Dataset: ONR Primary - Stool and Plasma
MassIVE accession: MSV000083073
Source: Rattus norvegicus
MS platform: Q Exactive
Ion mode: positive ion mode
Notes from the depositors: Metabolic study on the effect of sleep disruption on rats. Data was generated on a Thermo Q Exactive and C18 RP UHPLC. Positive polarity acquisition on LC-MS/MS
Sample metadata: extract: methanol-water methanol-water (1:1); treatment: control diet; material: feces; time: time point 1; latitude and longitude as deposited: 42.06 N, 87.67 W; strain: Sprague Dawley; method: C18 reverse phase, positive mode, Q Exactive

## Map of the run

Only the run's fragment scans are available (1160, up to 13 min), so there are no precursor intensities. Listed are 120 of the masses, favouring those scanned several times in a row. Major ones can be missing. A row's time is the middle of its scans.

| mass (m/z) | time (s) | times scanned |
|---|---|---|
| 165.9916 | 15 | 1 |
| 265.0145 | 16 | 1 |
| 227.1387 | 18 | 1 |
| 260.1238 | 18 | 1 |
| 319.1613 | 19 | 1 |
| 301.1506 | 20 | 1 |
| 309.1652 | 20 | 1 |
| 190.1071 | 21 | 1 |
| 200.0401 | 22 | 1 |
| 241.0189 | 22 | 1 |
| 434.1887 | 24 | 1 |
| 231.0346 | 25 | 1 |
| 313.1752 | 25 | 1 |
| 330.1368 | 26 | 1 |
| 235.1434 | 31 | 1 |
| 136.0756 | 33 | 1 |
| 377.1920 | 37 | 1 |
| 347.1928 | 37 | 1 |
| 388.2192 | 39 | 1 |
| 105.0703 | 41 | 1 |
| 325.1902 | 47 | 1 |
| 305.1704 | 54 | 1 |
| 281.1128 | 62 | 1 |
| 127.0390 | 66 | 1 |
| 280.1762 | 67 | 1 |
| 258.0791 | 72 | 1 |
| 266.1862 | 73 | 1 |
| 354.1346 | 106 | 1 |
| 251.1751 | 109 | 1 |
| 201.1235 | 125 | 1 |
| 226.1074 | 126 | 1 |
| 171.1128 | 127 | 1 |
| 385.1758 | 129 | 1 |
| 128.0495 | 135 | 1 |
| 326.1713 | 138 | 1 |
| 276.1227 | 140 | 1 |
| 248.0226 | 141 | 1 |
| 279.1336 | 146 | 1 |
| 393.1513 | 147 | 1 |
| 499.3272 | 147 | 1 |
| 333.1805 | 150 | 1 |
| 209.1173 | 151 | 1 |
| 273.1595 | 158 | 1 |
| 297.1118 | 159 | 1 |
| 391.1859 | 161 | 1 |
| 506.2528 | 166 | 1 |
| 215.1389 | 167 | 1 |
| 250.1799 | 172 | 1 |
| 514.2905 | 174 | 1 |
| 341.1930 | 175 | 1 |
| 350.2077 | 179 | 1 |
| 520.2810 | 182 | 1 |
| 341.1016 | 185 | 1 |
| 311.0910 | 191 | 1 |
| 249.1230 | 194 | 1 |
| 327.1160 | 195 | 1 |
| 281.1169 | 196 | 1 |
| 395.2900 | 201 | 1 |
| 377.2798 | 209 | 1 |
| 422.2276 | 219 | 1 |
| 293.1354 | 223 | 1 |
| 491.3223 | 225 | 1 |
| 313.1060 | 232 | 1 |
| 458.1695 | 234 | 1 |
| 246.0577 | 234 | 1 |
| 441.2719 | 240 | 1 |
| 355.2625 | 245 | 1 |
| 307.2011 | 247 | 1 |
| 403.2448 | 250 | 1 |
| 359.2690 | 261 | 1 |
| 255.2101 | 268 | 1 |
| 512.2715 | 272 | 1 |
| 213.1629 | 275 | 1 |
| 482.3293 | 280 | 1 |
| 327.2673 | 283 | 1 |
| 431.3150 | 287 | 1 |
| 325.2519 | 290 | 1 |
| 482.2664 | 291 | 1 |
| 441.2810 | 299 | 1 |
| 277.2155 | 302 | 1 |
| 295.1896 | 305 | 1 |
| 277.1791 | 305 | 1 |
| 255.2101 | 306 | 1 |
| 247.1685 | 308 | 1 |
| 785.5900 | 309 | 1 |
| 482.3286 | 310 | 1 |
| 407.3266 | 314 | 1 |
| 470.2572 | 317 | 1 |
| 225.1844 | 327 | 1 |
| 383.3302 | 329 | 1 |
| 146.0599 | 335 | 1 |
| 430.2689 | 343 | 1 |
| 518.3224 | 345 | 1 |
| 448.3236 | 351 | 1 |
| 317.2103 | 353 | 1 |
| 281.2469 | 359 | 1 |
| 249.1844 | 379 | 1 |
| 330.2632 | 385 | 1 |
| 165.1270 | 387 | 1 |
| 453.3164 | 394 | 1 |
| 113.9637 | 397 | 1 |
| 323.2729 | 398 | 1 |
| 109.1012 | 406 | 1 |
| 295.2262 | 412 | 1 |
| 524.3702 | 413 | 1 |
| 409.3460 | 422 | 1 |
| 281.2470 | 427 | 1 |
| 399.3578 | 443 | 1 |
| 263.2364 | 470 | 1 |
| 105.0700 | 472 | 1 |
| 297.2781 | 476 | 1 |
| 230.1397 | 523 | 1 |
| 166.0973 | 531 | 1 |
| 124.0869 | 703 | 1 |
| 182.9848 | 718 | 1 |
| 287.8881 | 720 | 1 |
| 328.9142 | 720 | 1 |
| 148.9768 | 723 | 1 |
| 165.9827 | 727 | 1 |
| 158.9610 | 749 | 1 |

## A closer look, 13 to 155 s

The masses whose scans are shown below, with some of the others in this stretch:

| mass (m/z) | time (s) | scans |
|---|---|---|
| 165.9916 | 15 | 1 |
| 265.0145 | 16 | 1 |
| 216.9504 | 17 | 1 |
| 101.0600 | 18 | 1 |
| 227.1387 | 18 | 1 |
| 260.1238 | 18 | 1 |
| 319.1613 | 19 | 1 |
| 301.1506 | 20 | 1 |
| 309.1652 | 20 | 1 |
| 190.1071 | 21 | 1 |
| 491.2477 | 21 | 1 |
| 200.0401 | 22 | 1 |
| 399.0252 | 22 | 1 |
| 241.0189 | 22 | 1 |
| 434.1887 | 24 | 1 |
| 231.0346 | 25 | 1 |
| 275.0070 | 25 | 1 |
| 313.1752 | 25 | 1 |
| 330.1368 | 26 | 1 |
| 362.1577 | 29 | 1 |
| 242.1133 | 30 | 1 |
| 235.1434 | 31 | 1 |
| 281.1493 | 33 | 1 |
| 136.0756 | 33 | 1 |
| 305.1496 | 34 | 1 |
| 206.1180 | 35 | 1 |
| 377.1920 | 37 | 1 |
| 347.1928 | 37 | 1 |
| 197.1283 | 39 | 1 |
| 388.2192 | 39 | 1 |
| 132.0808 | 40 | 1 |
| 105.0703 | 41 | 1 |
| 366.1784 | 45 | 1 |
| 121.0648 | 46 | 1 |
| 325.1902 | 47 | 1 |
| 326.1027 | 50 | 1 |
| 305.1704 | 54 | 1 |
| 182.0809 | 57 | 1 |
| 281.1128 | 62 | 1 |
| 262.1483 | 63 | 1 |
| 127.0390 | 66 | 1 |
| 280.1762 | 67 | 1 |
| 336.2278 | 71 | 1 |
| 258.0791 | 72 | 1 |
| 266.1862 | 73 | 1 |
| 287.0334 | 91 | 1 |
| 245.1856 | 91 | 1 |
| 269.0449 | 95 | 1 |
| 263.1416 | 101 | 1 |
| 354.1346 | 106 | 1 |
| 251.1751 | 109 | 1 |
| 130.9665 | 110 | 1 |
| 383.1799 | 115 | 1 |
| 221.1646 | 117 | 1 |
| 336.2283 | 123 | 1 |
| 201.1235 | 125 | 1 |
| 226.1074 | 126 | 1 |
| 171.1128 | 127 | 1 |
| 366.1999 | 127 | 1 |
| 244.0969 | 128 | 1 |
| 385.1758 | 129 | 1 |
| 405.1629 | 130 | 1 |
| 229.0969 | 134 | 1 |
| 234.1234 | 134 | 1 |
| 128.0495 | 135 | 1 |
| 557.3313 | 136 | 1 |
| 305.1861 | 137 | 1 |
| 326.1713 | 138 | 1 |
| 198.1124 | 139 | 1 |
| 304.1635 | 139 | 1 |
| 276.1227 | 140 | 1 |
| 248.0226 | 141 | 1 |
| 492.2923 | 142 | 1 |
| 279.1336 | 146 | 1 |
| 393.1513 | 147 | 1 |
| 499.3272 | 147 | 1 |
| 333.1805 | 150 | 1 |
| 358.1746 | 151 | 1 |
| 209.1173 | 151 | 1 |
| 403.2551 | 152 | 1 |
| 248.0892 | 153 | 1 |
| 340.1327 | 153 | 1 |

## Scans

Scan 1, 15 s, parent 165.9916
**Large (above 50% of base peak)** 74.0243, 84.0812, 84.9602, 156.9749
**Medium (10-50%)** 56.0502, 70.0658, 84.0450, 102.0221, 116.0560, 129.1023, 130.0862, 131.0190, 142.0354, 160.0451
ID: Small ions: 74.0243 C2H4NO2+. No confident formula. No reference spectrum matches.

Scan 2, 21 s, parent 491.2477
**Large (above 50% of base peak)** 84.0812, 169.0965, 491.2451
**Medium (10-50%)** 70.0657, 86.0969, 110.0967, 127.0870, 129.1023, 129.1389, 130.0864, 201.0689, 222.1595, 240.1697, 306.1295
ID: Small ions: 130.0864 C6H12NO2+, 129.1389 C7H17N2+, 129.1023 C6H13N2O+, 127.0870 C6H11N2O+, 110.0967 C7H12N+, 86.0969 C5H12N+, 84.0812 C5H10N+, 70.0657 C4H8N+. Often a marker: 86.0969 (leucine or isoleucine immonium), 84.0812 (lysine or pipecolate immonium), 70.0657 (proline immonium); isomers are possible. No confident formula. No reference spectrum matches.

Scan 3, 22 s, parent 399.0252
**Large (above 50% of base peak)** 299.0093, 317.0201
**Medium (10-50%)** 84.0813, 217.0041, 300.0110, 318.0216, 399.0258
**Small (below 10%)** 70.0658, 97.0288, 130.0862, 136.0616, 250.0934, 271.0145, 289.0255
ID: Small ions: 136.0616 C5H6N5+, 130.0862 C6H12NO2+, 97.0288 C5H5O2+, 84.0813 C5H10N+, 70.0658 C4H8N+. Often a marker: 84.0813 (lysine or pipecolate immonium); isomers are possible. Tentative formulas, best first: C13H16KN2O8S+ 0.20. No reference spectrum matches.

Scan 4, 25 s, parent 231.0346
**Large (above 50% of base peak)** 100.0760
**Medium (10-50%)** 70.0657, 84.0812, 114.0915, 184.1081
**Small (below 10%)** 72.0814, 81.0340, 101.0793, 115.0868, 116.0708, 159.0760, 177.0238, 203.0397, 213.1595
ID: Small ions: 81.0340 C5H5O+. Tentative formulas, best first: C9H12ClN2OS+ 0.49; C8H12N2O2PS+ 0.19. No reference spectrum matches.

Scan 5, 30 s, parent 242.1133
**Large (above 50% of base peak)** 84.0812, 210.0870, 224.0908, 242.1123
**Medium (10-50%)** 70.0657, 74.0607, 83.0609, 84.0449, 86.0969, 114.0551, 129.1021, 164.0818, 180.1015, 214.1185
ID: Ion C10H16N3O4+, likely [M+H]+ of C10H15N3O4; structure open.
Peaks: 242.1123 = precursor; 214.1185 = C9H16N3O3+ loss of CO; 210.0870 = C9H12N3O3+ loss of CH4O; 164.0818 = C8H10N3O+ loss of C2H6O3; 129.1021 = C6H13N2O+; 114.0551 = C5H8NO2+; 86.0969 = C5H12N+; 84.0812 = C5H10N+; 84.0449 = C4H6NO+; 83.0609 = C4H7N2+; 74.0607 = C3H8NO+; 70.0657 = C4H8N+

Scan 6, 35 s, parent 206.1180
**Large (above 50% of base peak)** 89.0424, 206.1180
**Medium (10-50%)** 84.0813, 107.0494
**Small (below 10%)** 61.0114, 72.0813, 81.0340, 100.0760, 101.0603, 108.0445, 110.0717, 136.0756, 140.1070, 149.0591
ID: Tentative composition C12H16NO2+. This scan alone may not settle the call.

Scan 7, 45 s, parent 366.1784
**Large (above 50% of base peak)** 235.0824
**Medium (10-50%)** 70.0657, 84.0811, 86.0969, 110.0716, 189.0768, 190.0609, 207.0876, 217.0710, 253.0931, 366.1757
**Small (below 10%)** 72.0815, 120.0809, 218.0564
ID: Tentative composition C16H24N5O5+. This scan alone may not settle the call.
Peaks: 366.1757 = precursor; 253.0931 = C10H13N4O4+; 235.0824 = C10H11N4O3+; 218.0564 = C10H8N3O3+; 207.0876 = C9H11N4O2+; 190.0609 = C9H8N3O2+; 120.0809 = C8H10N+; 110.0716 = C5H8N3+; 86.0969 = C5H12N+; 84.0811 = C5H10N+; 72.0815 = C4H10N+; 70.0657 = C4H8N+

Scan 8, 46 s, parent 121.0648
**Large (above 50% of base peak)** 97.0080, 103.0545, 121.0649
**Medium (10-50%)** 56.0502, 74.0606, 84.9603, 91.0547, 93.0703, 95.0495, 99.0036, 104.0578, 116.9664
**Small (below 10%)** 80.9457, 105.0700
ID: Composition C8H9O+; not identified further. This scan alone may not settle the call.

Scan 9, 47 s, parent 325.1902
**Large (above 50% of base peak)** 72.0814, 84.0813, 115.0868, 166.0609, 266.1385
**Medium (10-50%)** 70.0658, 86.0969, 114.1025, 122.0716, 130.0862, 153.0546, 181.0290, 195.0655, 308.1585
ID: Small ions: 130.0862 C6H12NO2+, 122.0716 C6H8N3+, 115.0868 C5H11N2O+, 114.1025 C5H12N3+, 86.0969 C5H12N+, 84.0813 C5H10N+, 72.0814 C4H10N+, 70.0658 C4H8N+. Often a marker: 86.0969 (leucine or isoleucine immonium), 84.0813 (lysine or pipecolate immonium), 70.0658 (proline immonium); isomers are possible. No confident formula. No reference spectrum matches.

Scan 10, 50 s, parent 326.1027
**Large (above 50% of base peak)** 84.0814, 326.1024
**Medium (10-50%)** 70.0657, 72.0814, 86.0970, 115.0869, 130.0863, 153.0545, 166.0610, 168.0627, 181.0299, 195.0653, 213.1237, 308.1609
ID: Small ions: 153.0545 C8H9O3+, 130.0863 C6H12NO2+, 115.0869 C5H11N2O+, 86.0970 C5H12N+, 84.0814 C5H10N+, 72.0814 C4H10N+, 70.0657 C4H8N+. Often a marker: 86.0970 (leucine or isoleucine immonium), 84.0814 (lysine or pipecolate immonium), 70.0657 (proline immonium); isomers are possible. No confident formula. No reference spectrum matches.

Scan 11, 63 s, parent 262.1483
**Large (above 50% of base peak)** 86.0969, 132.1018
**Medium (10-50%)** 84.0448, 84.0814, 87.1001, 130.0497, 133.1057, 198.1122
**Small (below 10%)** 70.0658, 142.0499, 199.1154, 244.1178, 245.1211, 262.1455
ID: Small ions: 132.1018 C6H14NO2+, 130.0497 C5H8NO3+, 86.0969 C5H12N+, 84.0814 C5H10N+, 84.0448 C4H6NO+. Often a marker: 86.0969 (leucine or isoleucine immonium), 84.0448 (glutamate or glutamine fragment); isomers are possible. No confident formula. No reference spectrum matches.

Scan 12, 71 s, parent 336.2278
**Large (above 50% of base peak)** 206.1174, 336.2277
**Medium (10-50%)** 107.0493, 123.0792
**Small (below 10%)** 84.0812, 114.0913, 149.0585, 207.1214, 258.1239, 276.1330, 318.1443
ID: Ion C18H30N3O3+, likely [M+H]+ of C18H29N3O3; structure open.
Chance of each structure for C18H29N3O3 [M+H]+: 0.22 CC(=O)NCCCCNCCCNC(=O)CCc1ccc(O)cc1 (in silico); 0.78 other
Peaks: 336.2277 = precursor; 206.1174 = C12H16NO2+; 123.0792 = C6H9N3+•; 114.0913 = C6H12NO+; 107.0493 = C7H7O+; 84.0812 = C5H10N+

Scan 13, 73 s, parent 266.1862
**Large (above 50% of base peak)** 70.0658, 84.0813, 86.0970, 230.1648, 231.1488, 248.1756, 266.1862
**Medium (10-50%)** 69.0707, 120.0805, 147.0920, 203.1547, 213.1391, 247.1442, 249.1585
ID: Best formula C14H23N3O2 as [M+H]+; not identified further.
Peaks: 266.1862 = precursor; 248.1756 = C14H22N3O+ loss of H2O; 231.1488 = C14H19N2O+ loss of H2O + NH3; 230.1648 = C14H20N3+ loss of 2 H2O; 213.1391 = C14H17N2+ loss of 2 H2O + NH3; 203.1547 = C13H19N2+ loss of CH5NO2; 147.0920 = C9H11N2+; 120.0805 = C8H10N+; 86.0970 = C5H12N+; 84.0813 = C5H10N+; 70.0658 = C4H8N+; 69.0707 = C5H9+

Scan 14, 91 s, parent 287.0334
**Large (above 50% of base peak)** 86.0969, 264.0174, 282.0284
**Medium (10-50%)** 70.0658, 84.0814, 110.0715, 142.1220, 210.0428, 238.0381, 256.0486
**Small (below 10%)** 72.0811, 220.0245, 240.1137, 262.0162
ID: Small ions: 86.0969 C5H12N+, 84.0814 C5H10N+, 72.0811 C4H10N+, 70.0658 C4H8N+. Often a marker: 86.0969 (leucine or isoleucine immonium), 84.0814 (lysine or pipecolate immonium); isomers are possible. No confident formula. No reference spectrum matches.

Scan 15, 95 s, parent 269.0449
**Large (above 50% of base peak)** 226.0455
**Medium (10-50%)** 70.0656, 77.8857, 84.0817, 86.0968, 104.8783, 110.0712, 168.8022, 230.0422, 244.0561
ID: Small ions: 110.0712 C5H8N3+, 86.0968 C5H12N+, 70.0656 C4H8N+. Often a marker: 110.0712 (histidine immonium), 70.0656 (proline immonium); isomers are possible. No confident formula. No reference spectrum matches.

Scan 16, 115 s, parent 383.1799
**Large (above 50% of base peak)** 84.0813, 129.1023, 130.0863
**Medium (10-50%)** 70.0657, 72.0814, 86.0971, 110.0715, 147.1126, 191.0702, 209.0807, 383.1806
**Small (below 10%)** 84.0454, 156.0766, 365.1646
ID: Tentative composition C18H27N2O7+.
Peaks: 383.1806 = precursor; 209.0807 = C11H13O4+; 191.0702 = C11H11O3+; 147.1126 = C6H15N2O2+; 130.0863 = C6H12NO2+; 129.1023 = C6H13N2O+; 86.0971 = C5H12N+; 84.0813 = C5H10N+; 84.0454 = C4H6NO+; 72.0814 = C4H10N+; 70.0657 = C4H8N+

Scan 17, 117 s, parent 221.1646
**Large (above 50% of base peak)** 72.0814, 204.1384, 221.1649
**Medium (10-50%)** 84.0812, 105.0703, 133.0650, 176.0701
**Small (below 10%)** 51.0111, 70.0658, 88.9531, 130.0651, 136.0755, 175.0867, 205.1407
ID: Ion C13H21N2O+, likely [M+H]+ of C13H20N2O; structure open.
Peaks: 221.1649 = precursor; 204.1384 = C13H18NO+ loss of NH3; 136.0755 = C8H10NO+ loss of C5H11N; 133.0650 = C9H9O+ loss of C4H12N2; 105.0703 = C8H9+; 84.0812 = C5H10N+; 72.0814 = C4H10N+; 70.0658 = C4H8N+

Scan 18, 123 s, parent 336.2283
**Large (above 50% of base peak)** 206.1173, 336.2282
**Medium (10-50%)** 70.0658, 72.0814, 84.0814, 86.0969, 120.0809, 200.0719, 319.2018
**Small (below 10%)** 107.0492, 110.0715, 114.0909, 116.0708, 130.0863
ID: Ion C18H30N3O3+, likely [M+H]+ of C18H29N3O3; structure open.
Chance of each structure for C18H29N3O3 [M+H]+: 0.15 CC(=O)NCCCCNCCCNC(=O)CCc1ccc(O)cc1 (in silico); 0.03 CC(=O)NCCCNCCCCNC(=O)CCc1ccc(O)cc1 (in silico); 0.82 other
Peaks: 336.2282 = precursor; 319.2018 = C18H27N2O3+ loss of NH3; 206.1173 = C12H16NO2+; 130.0863 = C6H12NO2+; 120.0809 = C8H10N+; 116.0708 = C5H10NO2+; 114.0909 = C6H12NO+; 110.0715 = C5H8N3+; 107.0492 = C7H7O+; 86.0969 = C5H12N+; 84.0814 = C5H10N+; 72.0814 = C4H10N+; 70.0658 = C4H8N+

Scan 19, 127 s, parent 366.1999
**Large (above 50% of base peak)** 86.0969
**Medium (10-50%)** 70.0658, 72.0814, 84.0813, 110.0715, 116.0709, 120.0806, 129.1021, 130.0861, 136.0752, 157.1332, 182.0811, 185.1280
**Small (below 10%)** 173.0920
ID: Ion C18H28N3O5+, likely [M+H]+ of C18H27N3O5; structure open. Likely class: Polypeptides.
Peaks: 185.1280 = C9H17N2O2+; 182.0811 = C9H12NO3+; 173.0920 = C7H13N2O3+; 157.1332 = C8H17N2O+; 136.0752 = C8H10NO+; 130.0861 = C6H12NO2+; 129.1021 = C6H13N2O+; 120.0806 = C8H10N+; 116.0709 = C5H10NO2+; 110.0715 = C5H8N3+; 86.0969 = C5H12N+; 84.0813 = C5H10N+; 72.0814 = C4H10N+; 70.0658 = C4H8N+

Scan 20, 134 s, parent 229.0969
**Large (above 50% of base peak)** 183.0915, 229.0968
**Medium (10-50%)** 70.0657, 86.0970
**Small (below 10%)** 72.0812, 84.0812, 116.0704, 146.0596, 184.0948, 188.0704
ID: Tentative composition C13H13N2O2+.
Chance of each structure for C13H12N2O2 [M+H]+: 0.32 CC1=NC(C(=O)O)Cc2c1[nH]c1ccccc21; 0.68 other
Peaks: 229.0968 = precursor; 188.0704 = C11H10NO2+ loss of C2H3N; 183.0915 = C12H11N2+ loss of CH2O2; 70.0657 = C4H8N+

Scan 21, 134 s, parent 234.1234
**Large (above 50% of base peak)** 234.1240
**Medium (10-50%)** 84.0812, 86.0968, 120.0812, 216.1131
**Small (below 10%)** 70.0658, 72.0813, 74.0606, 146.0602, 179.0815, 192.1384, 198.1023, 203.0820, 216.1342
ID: Tentative composition C12H16N3O2+.
Peaks: 234.1240 = precursor; 216.1131 = C12H14N3O+ loss of H2O; 203.0820 = C11H11N2O2+ loss of CH5N; 198.1023 = C12H12N3+ loss of 2 H2O; 179.0815 = C9H11N2O2+ loss of C3H5N; 146.0602 = C9H8NO+ loss of C3H8N2O; 120.0812 = C8H10N+; 86.0968 = C5H12N+; 84.0812 = C5H10N+; 74.0606 = C3H8NO+; 72.0813 = C4H10N+; 70.0658 = C4H8N+

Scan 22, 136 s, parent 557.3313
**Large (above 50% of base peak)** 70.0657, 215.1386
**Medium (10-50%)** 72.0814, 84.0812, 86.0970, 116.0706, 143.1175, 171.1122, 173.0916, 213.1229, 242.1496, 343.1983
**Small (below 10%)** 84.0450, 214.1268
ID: Ion C25H45N6O8+, likely [M+H]+ of C25H44N6O8; structure open.
Peaks: 343.1983 = C15H27N4O5+; 242.1496 = C11H20N3O3+; 215.1386 = C10H19N2O3+; 213.1229 = C10H17N2O3+; 173.0916 = C7H13N2O3+; 171.1122 = C8H15N2O2+; 143.1175 = C7H15N2O+; 116.0706 = C5H10NO2+; 86.0970 = C5H12N+; 84.0812 = C5H10N+; 84.0450 = C4H6NO+; 72.0814 = C4H10N+; 70.0657 = C4H8N+

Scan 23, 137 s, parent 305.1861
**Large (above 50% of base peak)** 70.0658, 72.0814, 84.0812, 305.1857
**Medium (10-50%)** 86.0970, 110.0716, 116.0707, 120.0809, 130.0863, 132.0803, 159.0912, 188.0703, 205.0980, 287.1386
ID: Small ions: 130.0863 C6H12NO2+, 120.0809 C8H10N+, 116.0707 C5H10NO2+, 110.0716 C5H8N3+, 86.0970 C5H12N+, 84.0812 C5H10N+, 72.0814 C4H10N+, 70.0658 C4H8N+. Often a marker: 120.0809 (phenylalanine immonium), 110.0716 (histidine immonium), 86.0970 (leucine or isoleucine immonium); isomers are possible. Tentative formulas, best first: C17H25N2O3+ 0.19. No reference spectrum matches.

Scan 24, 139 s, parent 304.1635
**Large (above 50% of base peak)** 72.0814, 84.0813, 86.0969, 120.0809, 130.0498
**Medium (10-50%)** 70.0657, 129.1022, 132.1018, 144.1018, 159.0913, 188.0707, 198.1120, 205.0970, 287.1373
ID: [M+H]+ of C16H21N3O3; a weak lead is Val-trp, CC(C)C(N)C(=O)NC(Cc1c[nH]c2ccccc12)C(=O)O or something close to it.
Chance of each structure for C16H21N3O3 [M+H]+: 0.48 Val-trp, CC(C)C(N)C(=O)NC(Cc1c[nH]c2ccccc12)C(=O)O; 0.10 2-(2-aminopentanoylamino)-3-(1H-indol-3-yl)propanoic acid, CCCC(N)C(=O)NC(Cc1c[nH]c2ccccc12)C(=O)O; 0.42 other
Peaks: 205.0970 = C11H13N2O2+ loss of C5H9NO; 198.1120 = C10H16NO3+; 188.0707 = C11H10NO2+; 159.0913 = C10H11N2+; 144.1018 = C7H14NO2+; 132.1018 = C6H14NO2+; 130.0498 = C5H8NO3+; 129.1022 = C6H13N2O+; 120.0809 = C8H10N+; 86.0969 = C5H12N+; 84.0813 = C5H10N+; 72.0814 = C4H10N+; 70.0657 = C4H8N+

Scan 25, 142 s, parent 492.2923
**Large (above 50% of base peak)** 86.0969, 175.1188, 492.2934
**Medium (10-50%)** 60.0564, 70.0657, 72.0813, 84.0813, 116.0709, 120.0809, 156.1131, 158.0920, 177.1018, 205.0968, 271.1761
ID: Ion C23H38N7O5+, likely [M+H]+ of C23H37N7O5; structure open.
Chance of each structure for C23H37N7O5 [M+H]+: 0.22 CC(C)CC(NC(=O)C(Cc1ccccc1)NC(=O)CN)C(=O)NC(CCCN=C(N)N)C(=O)O; 0.78 other
Peaks: 492.2934 = precursor; 271.1761 = C12H23N4O3+; 205.0968 = C11H13N2O2+; 177.1018 = C10H13N2O+; 175.1188 = C6H15N4O2+; 158.0920 = C6H12N3O2+; 156.1131 = C7H14N3O+; 120.0809 = C8H10N+; 116.0709 = C5H10NO2+; 86.0969 = C5H12N+; 84.0813 = C5H10N+; 72.0813 = C4H10N+; 70.0657 = C4H8N+

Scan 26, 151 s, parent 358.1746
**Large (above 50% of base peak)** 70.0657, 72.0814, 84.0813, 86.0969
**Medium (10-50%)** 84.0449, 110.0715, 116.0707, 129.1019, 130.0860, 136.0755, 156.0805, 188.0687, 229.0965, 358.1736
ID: Tentative composition C17H25N3NaO4+.
Peaks: 358.1736 = precursor; 229.0965 = C13H13N2O2+; 188.0687 = C9H11NNaO2+; 156.0805 = C11H10N+; 136.0755 = C8H10NO+; 130.0860 = C6H12NO2+; 129.1019 = C6H13N2O+; 116.0707 = C5H10NO2+; 110.0715 = C5H8N3+; 86.0969 = C5H12N+; 84.0813 = C5H10N+; 84.0449 = C4H6NO+; 72.0814 = C4H10N+; 70.0657 = C4H8N+

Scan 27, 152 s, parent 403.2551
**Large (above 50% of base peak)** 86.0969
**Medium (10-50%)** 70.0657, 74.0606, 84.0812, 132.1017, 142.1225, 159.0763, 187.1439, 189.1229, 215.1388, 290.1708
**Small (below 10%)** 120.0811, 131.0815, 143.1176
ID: Ion C18H35N4O6+, likely [M+H]+ of C18H34N4O6; structure open.
Peaks: 290.1708 = C12H24N3O5+; 215.1388 = C10H19N2O3+; 189.1229 = C8H17N2O3+; 187.1439 = C9H19N2O2+; 159.0763 = C6H11N2O3+; 143.1176 = C7H15N2O+; 142.1225 = C8H16NO+; 132.1017 = C6H14NO2+; 131.0815 = C5H11N2O2+; 120.0811 = C8H10N+; 86.0969 = C5H12N+; 84.0812 = C5H10N+; 74.0606 = C3H8NO+; 70.0657 = C4H8N+

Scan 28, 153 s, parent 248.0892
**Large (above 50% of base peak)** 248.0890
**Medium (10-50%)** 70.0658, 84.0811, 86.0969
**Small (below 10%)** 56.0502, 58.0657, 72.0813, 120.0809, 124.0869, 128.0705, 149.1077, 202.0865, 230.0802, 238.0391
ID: Composition C11H15NNaO4+; not identified further. Another ion of the same compound would help confirm this.
Peaks: 248.0890 = precursor; 128.0705 = C6H10NO2+; 120.0809 = C8H10N+; 86.0969 = C5H12N+; 84.0811 = C5H10N+; 72.0813 = C4H10N+; 70.0658 = C4H8N+; 58.0657 = C3H8N+; 56.0502 = C3H6N+

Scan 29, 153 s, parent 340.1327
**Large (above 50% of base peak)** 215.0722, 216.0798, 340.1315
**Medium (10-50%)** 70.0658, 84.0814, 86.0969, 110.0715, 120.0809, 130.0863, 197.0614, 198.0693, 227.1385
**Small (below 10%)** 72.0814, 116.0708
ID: Small ions: 130.0863 C6H12NO2+, 120.0809 C8H10N+, 116.0708 C5H10NO2+, 110.0715 C5H8N3+, 86.0969 C5H12N+, 84.0814 C5H10N+, 72.0814 C4H10N+, 70.0658 C4H8N+. Often a marker: 120.0809 (phenylalanine immonium), 86.0969 (leucine or isoleucine immonium), 84.0814 (lysine or pipecolate immonium); isomers are possible. Tentative formulas, best first: C15H22N3O4S+ 0.09. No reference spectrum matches.

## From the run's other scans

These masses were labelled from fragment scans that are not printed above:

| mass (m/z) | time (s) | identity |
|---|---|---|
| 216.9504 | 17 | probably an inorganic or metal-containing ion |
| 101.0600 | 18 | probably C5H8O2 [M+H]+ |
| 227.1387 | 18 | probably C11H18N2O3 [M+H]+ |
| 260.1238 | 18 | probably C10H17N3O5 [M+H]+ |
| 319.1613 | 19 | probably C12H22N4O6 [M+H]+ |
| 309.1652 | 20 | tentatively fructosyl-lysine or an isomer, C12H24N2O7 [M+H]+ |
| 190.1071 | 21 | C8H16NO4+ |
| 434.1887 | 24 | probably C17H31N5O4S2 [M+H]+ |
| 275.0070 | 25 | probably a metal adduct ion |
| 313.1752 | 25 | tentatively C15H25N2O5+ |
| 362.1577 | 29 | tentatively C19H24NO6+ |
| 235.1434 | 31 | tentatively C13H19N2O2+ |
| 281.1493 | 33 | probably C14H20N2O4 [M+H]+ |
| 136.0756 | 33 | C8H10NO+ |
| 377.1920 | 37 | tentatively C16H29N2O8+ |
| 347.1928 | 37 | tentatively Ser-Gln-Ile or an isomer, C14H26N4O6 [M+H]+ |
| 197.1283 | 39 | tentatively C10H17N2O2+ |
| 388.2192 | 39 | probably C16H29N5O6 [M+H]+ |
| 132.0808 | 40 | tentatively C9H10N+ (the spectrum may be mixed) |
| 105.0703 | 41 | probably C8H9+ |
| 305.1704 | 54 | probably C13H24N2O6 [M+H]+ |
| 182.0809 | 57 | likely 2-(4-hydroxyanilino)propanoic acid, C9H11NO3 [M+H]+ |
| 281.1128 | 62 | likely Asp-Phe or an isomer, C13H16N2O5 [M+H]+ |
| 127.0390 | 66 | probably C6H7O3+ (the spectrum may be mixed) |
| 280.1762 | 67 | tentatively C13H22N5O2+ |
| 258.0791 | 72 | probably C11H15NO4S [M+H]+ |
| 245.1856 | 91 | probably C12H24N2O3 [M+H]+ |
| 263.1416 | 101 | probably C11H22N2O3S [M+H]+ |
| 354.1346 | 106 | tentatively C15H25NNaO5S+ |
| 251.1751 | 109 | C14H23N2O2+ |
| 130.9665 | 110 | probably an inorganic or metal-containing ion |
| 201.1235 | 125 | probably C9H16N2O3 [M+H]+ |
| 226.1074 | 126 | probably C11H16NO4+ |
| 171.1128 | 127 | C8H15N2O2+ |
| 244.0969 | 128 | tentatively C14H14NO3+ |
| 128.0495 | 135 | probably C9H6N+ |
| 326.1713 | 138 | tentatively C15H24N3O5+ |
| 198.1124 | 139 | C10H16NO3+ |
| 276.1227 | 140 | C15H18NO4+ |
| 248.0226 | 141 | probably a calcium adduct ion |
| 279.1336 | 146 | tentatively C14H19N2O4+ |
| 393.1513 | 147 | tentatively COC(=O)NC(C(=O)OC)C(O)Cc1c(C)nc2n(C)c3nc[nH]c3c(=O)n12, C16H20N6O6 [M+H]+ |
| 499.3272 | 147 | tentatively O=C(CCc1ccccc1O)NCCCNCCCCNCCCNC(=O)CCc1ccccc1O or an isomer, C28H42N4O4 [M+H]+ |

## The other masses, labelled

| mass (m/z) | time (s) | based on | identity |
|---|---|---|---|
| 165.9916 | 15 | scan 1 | unknown |
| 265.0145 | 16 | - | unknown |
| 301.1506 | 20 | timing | probably [M+H-H2O]+ of the molecule that gives 319.1613 (C12H22N4O6) |
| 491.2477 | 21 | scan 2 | unknown |
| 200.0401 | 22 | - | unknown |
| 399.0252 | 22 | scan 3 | unknown |
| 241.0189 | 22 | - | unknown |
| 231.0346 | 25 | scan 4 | unknown |
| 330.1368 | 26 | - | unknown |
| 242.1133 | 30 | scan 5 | probably C10H15N3O4 [M+H]+ |
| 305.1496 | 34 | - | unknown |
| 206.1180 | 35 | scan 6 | tentatively C12H16NO2+ |
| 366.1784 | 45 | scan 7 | tentatively C16H24N5O5+ |
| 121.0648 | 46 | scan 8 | probably C8H9O+ |
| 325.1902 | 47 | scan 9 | unknown |
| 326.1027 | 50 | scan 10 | unknown |
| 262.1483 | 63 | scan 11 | unknown |
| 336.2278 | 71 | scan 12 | probably C18H29N3O3 [M+H]+ |
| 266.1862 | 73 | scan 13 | probably C14H23N3O2 [M+H]+ |
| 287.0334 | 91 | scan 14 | unknown |
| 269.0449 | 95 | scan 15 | unknown |
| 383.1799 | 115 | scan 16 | tentatively C18H27N2O7+ |
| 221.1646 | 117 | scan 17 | probably C13H20N2O [M+H]+ |
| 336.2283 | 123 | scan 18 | probably C18H29N3O3 [M+H]+ |
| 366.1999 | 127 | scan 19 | probably C18H27N3O5 [M+H]+ |
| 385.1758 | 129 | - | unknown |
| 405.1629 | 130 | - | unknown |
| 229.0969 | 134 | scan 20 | tentatively C13H13N2O2+ |
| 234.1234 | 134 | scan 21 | tentatively C12H16N3O2+ |
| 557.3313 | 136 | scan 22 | probably C25H44N6O8 [M+H]+ |
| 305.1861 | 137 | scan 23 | unknown |
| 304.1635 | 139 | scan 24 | tentatively Val-trp or an isomer, C16H21N3O3 [M+H]+ |
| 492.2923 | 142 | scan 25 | probably C23H37N7O5 [M+H]+ |
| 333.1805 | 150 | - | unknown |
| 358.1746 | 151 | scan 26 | tentatively C17H25N3NaO4+ |
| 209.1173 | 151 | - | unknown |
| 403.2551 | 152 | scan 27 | probably C18H34N4O6 [M+H]+ |
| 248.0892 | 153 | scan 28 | probably C11H15NNaO4+ |
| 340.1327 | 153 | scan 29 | unknown |

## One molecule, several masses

- At 19 s, 2 masses probably come from one molecule, C12H22N4O6: 319.1613 [M+H]+ and 301.1506 [M+H-H2O]+.